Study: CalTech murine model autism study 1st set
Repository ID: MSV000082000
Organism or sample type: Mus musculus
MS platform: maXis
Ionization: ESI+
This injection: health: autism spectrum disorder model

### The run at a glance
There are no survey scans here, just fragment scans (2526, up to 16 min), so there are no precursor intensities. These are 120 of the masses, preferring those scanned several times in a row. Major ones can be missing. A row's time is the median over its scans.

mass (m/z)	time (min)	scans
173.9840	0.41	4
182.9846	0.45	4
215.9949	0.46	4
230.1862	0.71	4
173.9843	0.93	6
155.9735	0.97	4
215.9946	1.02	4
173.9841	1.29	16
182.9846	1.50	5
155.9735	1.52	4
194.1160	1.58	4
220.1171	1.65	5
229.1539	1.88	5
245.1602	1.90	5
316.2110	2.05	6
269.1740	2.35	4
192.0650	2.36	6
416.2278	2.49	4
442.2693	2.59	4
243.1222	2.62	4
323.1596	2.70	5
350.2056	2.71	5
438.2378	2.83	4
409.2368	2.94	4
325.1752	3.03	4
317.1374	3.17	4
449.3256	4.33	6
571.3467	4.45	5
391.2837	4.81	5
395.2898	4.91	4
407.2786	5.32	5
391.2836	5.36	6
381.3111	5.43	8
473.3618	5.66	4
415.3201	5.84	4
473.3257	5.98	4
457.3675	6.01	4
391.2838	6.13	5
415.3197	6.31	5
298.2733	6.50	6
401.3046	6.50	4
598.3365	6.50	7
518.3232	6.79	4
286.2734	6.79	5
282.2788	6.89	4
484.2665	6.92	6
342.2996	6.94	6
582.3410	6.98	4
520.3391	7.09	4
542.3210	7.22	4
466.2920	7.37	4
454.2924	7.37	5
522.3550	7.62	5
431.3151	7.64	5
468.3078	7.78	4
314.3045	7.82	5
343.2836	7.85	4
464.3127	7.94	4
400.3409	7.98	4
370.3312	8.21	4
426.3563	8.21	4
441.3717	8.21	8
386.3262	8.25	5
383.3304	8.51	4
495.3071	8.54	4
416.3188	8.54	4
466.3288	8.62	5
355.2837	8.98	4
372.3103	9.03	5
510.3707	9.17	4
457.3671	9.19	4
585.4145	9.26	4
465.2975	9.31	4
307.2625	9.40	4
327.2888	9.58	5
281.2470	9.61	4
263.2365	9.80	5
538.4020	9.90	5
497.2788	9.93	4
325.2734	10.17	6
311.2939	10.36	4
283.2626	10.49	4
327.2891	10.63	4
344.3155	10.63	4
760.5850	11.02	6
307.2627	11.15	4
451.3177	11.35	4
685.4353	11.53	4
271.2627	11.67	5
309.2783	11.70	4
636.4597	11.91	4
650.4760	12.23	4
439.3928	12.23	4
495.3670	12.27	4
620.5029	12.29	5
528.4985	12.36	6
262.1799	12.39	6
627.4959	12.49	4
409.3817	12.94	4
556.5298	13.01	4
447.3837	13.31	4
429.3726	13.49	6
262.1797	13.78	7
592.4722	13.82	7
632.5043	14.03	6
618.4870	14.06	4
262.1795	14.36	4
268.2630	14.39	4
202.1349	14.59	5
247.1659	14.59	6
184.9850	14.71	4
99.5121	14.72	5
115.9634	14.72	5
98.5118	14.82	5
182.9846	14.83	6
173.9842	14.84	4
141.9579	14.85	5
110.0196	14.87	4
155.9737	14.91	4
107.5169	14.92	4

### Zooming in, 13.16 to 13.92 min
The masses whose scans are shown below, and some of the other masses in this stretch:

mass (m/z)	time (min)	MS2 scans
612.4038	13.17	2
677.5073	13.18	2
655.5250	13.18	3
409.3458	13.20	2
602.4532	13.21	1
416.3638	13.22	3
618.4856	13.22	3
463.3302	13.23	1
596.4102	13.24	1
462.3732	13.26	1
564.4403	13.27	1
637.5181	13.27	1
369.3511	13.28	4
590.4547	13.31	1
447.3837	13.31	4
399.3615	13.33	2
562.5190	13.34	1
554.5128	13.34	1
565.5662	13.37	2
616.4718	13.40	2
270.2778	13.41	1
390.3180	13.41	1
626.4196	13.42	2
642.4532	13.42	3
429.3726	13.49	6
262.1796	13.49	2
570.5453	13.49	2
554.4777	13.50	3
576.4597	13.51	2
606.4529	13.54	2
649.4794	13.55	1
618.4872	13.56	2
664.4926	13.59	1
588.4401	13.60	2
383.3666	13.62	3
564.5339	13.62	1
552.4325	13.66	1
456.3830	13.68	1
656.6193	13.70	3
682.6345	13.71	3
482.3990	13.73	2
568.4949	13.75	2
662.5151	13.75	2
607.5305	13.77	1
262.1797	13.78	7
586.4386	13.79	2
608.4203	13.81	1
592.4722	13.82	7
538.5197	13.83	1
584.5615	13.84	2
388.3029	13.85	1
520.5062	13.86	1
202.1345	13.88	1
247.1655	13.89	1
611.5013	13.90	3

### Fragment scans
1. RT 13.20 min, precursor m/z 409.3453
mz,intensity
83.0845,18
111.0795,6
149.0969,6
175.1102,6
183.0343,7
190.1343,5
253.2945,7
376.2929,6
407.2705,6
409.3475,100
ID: Small ions: 83.0845 C6H11+. No formula scored well. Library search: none.

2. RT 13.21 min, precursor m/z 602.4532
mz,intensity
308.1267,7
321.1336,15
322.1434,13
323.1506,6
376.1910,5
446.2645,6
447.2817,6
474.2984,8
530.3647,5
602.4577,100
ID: Candidate ion formulas, none certain: C33H65NO6P+, score 0.29. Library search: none.

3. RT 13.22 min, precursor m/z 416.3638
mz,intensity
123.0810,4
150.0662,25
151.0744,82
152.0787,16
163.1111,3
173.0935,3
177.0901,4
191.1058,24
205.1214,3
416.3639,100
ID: Candidate ion formulas, none certain: C26H46N3O+, score 0.11. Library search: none.

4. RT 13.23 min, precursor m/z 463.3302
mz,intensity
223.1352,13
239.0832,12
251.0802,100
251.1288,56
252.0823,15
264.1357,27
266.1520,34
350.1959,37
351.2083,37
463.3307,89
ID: C30H43N2O2+; most likely C30H42N2O2 as [M+H]+. No structure assigned. This scan alone may not settle the call. (p = 0.74).
Annotated peaks: 463.3307: C30H43N2O2+ precursor; 266.1520: C18H20NO+; 251.1288: C17H17NO+•; 251.0802: C15H11N2O2+; 223.1352: C16H17N+•
Structure candidates for C30H42N2O2 [M+H]+, most likely first: 1,4-bis(octylamino)anthracene-9,10-dione, CCCCCCCCNc1ccc(NCCCCCCCC)c2c1C(=O)c1ccccc1C2=O, p=24%; 1-(2-ethylhexylamino)-4-(octylamino)anthracene-9,10-dione, CCCCCCCCNc1ccc(NCC(CC)CCCC)c2c1C(=O)c1ccccc1C2=O, p=3%; something else, p=73%

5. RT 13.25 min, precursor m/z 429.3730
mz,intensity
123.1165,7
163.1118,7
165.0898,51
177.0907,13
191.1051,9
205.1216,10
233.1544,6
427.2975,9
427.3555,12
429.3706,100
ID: Composition C29H49O2+; not identified further. (p = 0.98).
Annotated peaks: 429.3706: C29H49O2+ precursor; 205.1216: C13H17O2+; 177.0907: C11H13O2+; 165.0898: C10H13O2+; 163.1118: C11H15O+; 123.1165: C9H15+

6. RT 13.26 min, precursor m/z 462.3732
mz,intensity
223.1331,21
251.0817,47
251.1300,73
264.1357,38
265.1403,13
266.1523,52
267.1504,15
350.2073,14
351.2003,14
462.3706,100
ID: No formula scored well. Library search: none.

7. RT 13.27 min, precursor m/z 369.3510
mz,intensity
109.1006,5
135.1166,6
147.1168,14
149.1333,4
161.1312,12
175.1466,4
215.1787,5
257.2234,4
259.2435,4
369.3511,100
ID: Composition C27H45+; not identified further. (p = 1.00).
Annotated peaks: 369.3511: C27H45+ precursor; 215.1787: C16H23+; 161.1312: C12H17+; 147.1168: C11H15+; 135.1166: C10H15+; 109.1006: C8H13+

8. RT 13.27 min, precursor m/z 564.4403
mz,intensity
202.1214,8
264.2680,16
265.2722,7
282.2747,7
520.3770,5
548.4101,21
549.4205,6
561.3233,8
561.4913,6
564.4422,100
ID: Candidate ion formulas, none certain: C37H58NO3+, score 0.46. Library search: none.

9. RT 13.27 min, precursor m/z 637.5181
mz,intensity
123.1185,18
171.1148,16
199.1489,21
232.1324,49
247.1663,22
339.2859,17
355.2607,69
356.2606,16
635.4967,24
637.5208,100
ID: Tentative composition C42H69O4+. This scan alone may not settle the call. Much of the strong signal is not assigned to this ion.

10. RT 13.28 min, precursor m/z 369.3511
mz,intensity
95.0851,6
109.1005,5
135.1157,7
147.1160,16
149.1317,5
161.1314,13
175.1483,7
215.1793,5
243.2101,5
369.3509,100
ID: Composition C27H45+; not identified further. (p = 1.00).
Annotated peaks: 369.3509: C27H45+ precursor; 243.2101: C18H27+; 215.1793: C16H23+; 175.1483: C13H19+; 161.1314: C12H17+; 149.1317: C11H17+; 147.1160: C11H15+; 135.1157: C10H15+; 109.1005: C8H13+; 95.0851: C7H11+

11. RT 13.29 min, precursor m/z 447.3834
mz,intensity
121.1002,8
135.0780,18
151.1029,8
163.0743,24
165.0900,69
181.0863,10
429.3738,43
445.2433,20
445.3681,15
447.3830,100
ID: Composition C29H51O3+; not identified further. (p = 0.92). Class: Prenol lipids.
Annotated peaks: 447.3830: C29H51O3+ precursor; 429.3738: C29H49O2+ (loss of H2O); 181.0863: C10H13O3+; 165.0900: C10H13O2+; 163.0743: C10H11O2+; 121.1002: C9H13+
Structure candidates for C29H50O3 [M+H]+, most likely first: Tocopherylquinone, CC1=C(C)C(=O)C(CCC(C)(O)CCCC(C)CCCC(C)CCCC(C)C)=C(C)C1=O, p=25%; Cc1c(O)c(C)c2c(c1CO)OC(C)(CCCC(C)CCCC(C)CCCC(C)C)CC2, p=14%; Cc1c(C)c2c(c(C)c1O)CCC(C)(CCCC(C)CCCC(C)CCC(O)C(C)C)O2, p=10%; Cc1c(C)c2c(c(C)c1O)CCC(C)(CCCC(C)CC(O)CC(C)CCCC(C)C)O2, p=8%; Cc1c(C)c2c(c(C)c1O)CCC(C)(CCCC(C)CCCC(C)CCCC(C)(C)O)O2, p=8%; something else, p=35%

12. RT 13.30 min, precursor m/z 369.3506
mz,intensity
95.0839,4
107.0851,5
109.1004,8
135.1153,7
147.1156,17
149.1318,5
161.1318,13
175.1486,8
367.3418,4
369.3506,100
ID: Composition C27H45+; not identified further. This scan alone may not settle the call. (p = 0.98).
Annotated peaks: 369.3506: C27H45+ precursor; 175.1486: C13H19+; 161.1318: C12H17+; 149.1318: C11H17+; 147.1156: C11H15+; 109.1004: C8H13+; 107.0851: C8H11+

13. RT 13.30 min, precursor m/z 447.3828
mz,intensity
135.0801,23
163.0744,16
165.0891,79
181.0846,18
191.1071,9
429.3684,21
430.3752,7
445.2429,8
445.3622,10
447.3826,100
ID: Tentative composition C29H51O3+. This scan alone may not settle the call.

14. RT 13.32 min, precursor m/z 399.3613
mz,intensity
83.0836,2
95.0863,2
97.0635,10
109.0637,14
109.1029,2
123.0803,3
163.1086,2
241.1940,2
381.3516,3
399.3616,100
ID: C28H47O+; most likely C28H46O as [M+H]+. No structure assigned. This scan alone may not settle the call. (p = 0.92).
Annotated peaks: 399.3616: C28H47O+ precursor; 381.3516: C28H45+ (loss of H2O); 241.1940: C18H25+; 123.0803: C8H11O+; 109.0637: C7H9O+; 95.0863: C7H11+
Structure candidates for C28H46O [M+H]+, most likely first: campest-4-en-3-one, CC(C)C(C)CCC(C)C1CCC2C3CCC4=CC(=O)CCC4(C)C3CCC12C, p=43%; CCC(C)CCCC(C)C1CCC2C3CCC4=CC(=O)CCC4(C)C3CCC12C, p=9%; CCC(CCCC1CCC2C3CCC4=CC(=O)CCC4(C)C3CCC12C)C(C)C, p=4%; CC(C)CCCC(C)C1CCC2C3C(C)CC4=CC(=O)CCC4(C)C3CCC12C, p=4%; CC(C)CCCC(C)C1CCC2C3CC(C)C4=CC(=O)CCC4(C)C3CCC12C, p=4%; something else, p=36%

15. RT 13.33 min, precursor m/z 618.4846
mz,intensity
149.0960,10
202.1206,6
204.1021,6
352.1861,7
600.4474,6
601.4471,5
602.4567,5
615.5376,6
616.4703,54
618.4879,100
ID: Candidate ion formulas, none certain: C34H69NO6P+, score 0.60. If right, neutral C34H68NO6P, [M+H]+. Assuming C34H69NO6P+: fragment formulas: 352.1861 C15H31NO6P+, 204.1021 C12H14NO2+, 149.0960 C10H13O+. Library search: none.

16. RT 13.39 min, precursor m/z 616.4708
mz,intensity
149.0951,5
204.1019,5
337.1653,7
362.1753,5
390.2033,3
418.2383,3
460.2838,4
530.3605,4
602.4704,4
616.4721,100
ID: Candidate ion formulas, none certain: C41H62NO3+, score 0.51. Assuming C41H62NO3+: peaks explained: 530.3605 C35H48NO3+, 460.2838 C30H38NO3+, 418.2383 C27H32NO3+, 390.2033 C25H28NO3+, 362.1753 C23H24NO3+, 204.1019 C12H14NO2+, 149.0951 C10H13O+. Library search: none.

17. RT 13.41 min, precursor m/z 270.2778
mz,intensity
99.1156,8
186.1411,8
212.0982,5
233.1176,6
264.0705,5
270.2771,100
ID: Tentative composition C17H36NO+. This scan alone may not settle the call.

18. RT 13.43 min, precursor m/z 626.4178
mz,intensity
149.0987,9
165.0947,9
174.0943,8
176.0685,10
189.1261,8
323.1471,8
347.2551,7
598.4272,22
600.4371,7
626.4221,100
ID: No formula scored well. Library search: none.

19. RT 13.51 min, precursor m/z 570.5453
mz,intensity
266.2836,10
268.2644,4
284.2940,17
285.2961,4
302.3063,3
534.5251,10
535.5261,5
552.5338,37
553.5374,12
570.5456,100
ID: A weak lead: Cer 35:0;O3, C35H71NO4, [M+H]+. (p = 0.52).
Annotated peaks: 570.5456: C35H72NO4+ precursor; 552.5338: C35H70NO3+ (loss of H2O); 534.5251: C35H68NO2+ (loss of 2 H2O); 302.3063: C18H40NO2+; 284.2940: C18H38NO+; 266.2836: C18H36N+

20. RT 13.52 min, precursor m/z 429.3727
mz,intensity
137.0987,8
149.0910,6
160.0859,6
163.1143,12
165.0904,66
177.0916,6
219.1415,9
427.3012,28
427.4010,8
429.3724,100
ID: Composition C29H49O2+; not identified further. (p = 0.97).
Annotated peaks: 429.3724: C29H49O2+ precursor; 177.0916: C11H13O2+; 165.0904: C10H13O2+

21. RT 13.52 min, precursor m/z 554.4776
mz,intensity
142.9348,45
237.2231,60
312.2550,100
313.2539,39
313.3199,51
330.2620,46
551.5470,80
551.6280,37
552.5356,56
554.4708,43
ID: Tentative composition C33H64NO5+. Much of the strong signal is not assigned to this ion.

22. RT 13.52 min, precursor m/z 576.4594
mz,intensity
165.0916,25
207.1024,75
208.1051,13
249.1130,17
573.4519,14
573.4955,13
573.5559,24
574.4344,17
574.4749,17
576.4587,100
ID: Tentative composition C35H62NO5+. This scan alone may not settle the call.

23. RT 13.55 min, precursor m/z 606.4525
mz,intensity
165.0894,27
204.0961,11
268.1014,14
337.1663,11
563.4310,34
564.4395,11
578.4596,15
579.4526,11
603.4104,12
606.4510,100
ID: Precursor loses C2H2O to 564.4395. No formula scored well. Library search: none.

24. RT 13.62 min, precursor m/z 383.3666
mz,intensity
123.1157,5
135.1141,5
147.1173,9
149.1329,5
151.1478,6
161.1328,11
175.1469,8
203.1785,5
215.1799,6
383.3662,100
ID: Composition C28H47+; not identified further. (p = 0.94).
Annotated peaks: 383.3662: C28H47+ precursor; 215.1799: C16H23+; 203.1785: C15H23+; 175.1469: C13H19+; 161.1328: C12H17+; 151.1478: C11H19+; 149.1329: C11H17+; 147.1173: C11H15+; 123.1157: C9H15+

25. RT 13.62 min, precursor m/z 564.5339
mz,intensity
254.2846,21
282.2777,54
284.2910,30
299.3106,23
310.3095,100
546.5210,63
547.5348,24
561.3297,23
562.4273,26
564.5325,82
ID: A weak lead: Cer 36:2;O2, C36H69NO3, [M+H]+.

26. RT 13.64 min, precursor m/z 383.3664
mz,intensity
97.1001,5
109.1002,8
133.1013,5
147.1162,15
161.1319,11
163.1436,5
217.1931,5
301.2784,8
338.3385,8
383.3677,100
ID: Composition C28H47+; not identified further.

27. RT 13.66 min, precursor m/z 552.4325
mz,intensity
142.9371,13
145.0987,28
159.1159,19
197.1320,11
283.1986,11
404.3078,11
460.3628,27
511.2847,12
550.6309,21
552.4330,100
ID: Small ions: 159.1159 C12H15+. No formula scored well. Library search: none.

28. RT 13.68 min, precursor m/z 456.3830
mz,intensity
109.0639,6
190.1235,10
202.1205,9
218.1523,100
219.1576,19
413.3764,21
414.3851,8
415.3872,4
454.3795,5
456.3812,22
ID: Tentative composition C30H50NO2+. This scan alone may not settle the call. (p = 0.79).
Annotated peaks: 456.3812: C30H50NO2+ precursor; 413.3764: C29H49O+ (loss of HNCO); 218.1523: C14H20NO+; 109.0639: C7H9O+

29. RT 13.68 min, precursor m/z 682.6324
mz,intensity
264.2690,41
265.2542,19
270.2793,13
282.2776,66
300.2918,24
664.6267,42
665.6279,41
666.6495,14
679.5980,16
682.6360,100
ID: Probably Cer 42:1;O4, C42H83NO5, as [M+H]+.

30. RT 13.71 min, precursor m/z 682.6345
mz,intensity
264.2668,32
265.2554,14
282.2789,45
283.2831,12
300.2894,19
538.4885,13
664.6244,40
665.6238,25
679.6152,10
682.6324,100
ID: C42H84NO5+; most likely C42H83NO5 as [M+H]+. No structure assigned. (p = 0.95).
Annotated peaks: 682.6324: C42H84NO5+ precursor; 664.6244: C42H82NO4+ (loss of H2O); 300.2894: C18H38NO2+; 282.2789: C18H36NO+; 264.2668: C18H34N+

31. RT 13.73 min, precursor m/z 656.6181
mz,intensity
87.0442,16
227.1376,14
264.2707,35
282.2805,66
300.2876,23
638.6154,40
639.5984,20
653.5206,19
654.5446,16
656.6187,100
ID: Tentative composition C40H82NO5+.

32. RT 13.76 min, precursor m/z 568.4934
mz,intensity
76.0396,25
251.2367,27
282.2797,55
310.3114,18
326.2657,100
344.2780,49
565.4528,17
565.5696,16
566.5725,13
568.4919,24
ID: Composition C34H66NO5+; not identified further. This scan alone may not settle the call. (p = 0.98).
Annotated peaks: 568.4919: C34H66NO5+ precursor; 344.2780: C19H38NO4+; 310.3114: C20H40NO+; 282.2797: C18H36NO+; 251.2367: C17H31O+; 76.0396: C2H6NO2+

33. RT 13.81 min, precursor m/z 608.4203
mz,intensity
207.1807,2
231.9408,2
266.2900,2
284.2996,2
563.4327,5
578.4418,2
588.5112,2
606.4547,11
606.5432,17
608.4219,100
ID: Tentative composition C36H60NNaO3P+. This ion alone may not settle the call.

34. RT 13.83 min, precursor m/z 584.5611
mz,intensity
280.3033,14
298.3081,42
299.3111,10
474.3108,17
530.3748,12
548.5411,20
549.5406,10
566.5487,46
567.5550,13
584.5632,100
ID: Composition C36H74NO4+; not identified further.

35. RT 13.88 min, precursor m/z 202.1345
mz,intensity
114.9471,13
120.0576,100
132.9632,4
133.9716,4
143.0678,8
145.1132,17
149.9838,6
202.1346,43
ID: Tentative composition C11H21ClN+. This scan alone may not settle the call. (p = 0.66).
Annotated peaks: 202.1346: C11H21ClN+ precursor; 120.0576: C5H11ClN+ (loss of C6H10)

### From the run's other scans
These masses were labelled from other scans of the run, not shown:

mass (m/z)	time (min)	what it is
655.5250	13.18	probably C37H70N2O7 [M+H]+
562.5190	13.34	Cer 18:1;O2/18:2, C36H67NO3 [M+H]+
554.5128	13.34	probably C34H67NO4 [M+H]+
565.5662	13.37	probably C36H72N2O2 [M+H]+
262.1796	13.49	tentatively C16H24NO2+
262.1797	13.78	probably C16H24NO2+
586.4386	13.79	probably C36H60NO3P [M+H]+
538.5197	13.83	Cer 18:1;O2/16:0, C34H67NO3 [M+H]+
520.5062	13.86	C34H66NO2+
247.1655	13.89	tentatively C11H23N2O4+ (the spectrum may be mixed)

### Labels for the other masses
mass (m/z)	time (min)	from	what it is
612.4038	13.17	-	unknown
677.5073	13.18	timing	probably [M+Na]+ of the molecule that gives 655.5250 (C37H70N2O7)
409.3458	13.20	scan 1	unknown
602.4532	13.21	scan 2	unknown
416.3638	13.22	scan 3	unknown
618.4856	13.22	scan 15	unknown
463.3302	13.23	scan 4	probably C30H42N2O2 [M+H]+
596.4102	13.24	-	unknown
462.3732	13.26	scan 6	unknown
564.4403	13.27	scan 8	unknown
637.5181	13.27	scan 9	tentatively C42H69O4+ (the spectrum may be mixed)
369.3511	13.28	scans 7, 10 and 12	C27H45+
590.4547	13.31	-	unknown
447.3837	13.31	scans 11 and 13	C29H51O3+
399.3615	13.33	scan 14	probably C28H46O [M+H]+
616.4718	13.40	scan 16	unknown
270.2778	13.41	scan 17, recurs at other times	tentatively C17H36NO+ (perhaps background, or a peak's tail)
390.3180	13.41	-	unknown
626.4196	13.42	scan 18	unknown
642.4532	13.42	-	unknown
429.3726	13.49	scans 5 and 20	C29H49O2+
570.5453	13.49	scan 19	tentatively Cer 35:0;O3, C35H71NO4 [M+H]+
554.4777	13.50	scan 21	tentatively C33H64NO5+ (the spectrum may be mixed)
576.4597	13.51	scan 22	tentatively C35H62NO5+
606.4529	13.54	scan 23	unknown
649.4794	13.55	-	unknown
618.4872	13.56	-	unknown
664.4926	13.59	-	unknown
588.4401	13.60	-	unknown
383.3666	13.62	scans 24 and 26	C28H47+
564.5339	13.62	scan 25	tentatively Cer 36:2;O2, C36H69NO3 [M+H]+
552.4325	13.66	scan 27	unknown
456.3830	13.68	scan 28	tentatively C30H50NO2+
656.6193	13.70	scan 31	tentatively C40H82NO5+
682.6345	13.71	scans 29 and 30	likely Cer 42:1;O4, C42H83NO5 [M+H]+
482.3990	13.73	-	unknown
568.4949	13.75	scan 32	probably C34H66NO5+
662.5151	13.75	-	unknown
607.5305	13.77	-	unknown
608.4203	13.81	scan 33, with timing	probably [M+Na]+ of the molecule that gives 586.4386 (C36H60NO3P)
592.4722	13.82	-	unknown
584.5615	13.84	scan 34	probably C36H74NO4+
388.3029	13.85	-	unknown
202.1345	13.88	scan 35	tentatively C11H21ClN+
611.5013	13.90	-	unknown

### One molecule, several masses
- At 13.18 min, 2 masses probably come from one molecule, C37H70N2O7: 655.5250 [M+H]+ and 677.5073 [M+Na]+.
- At 13.79 min, 2 masses probably come from one molecule, C36H60NO3P: 586.4386 [M+H]+ and 608.4203 [M+Na]+.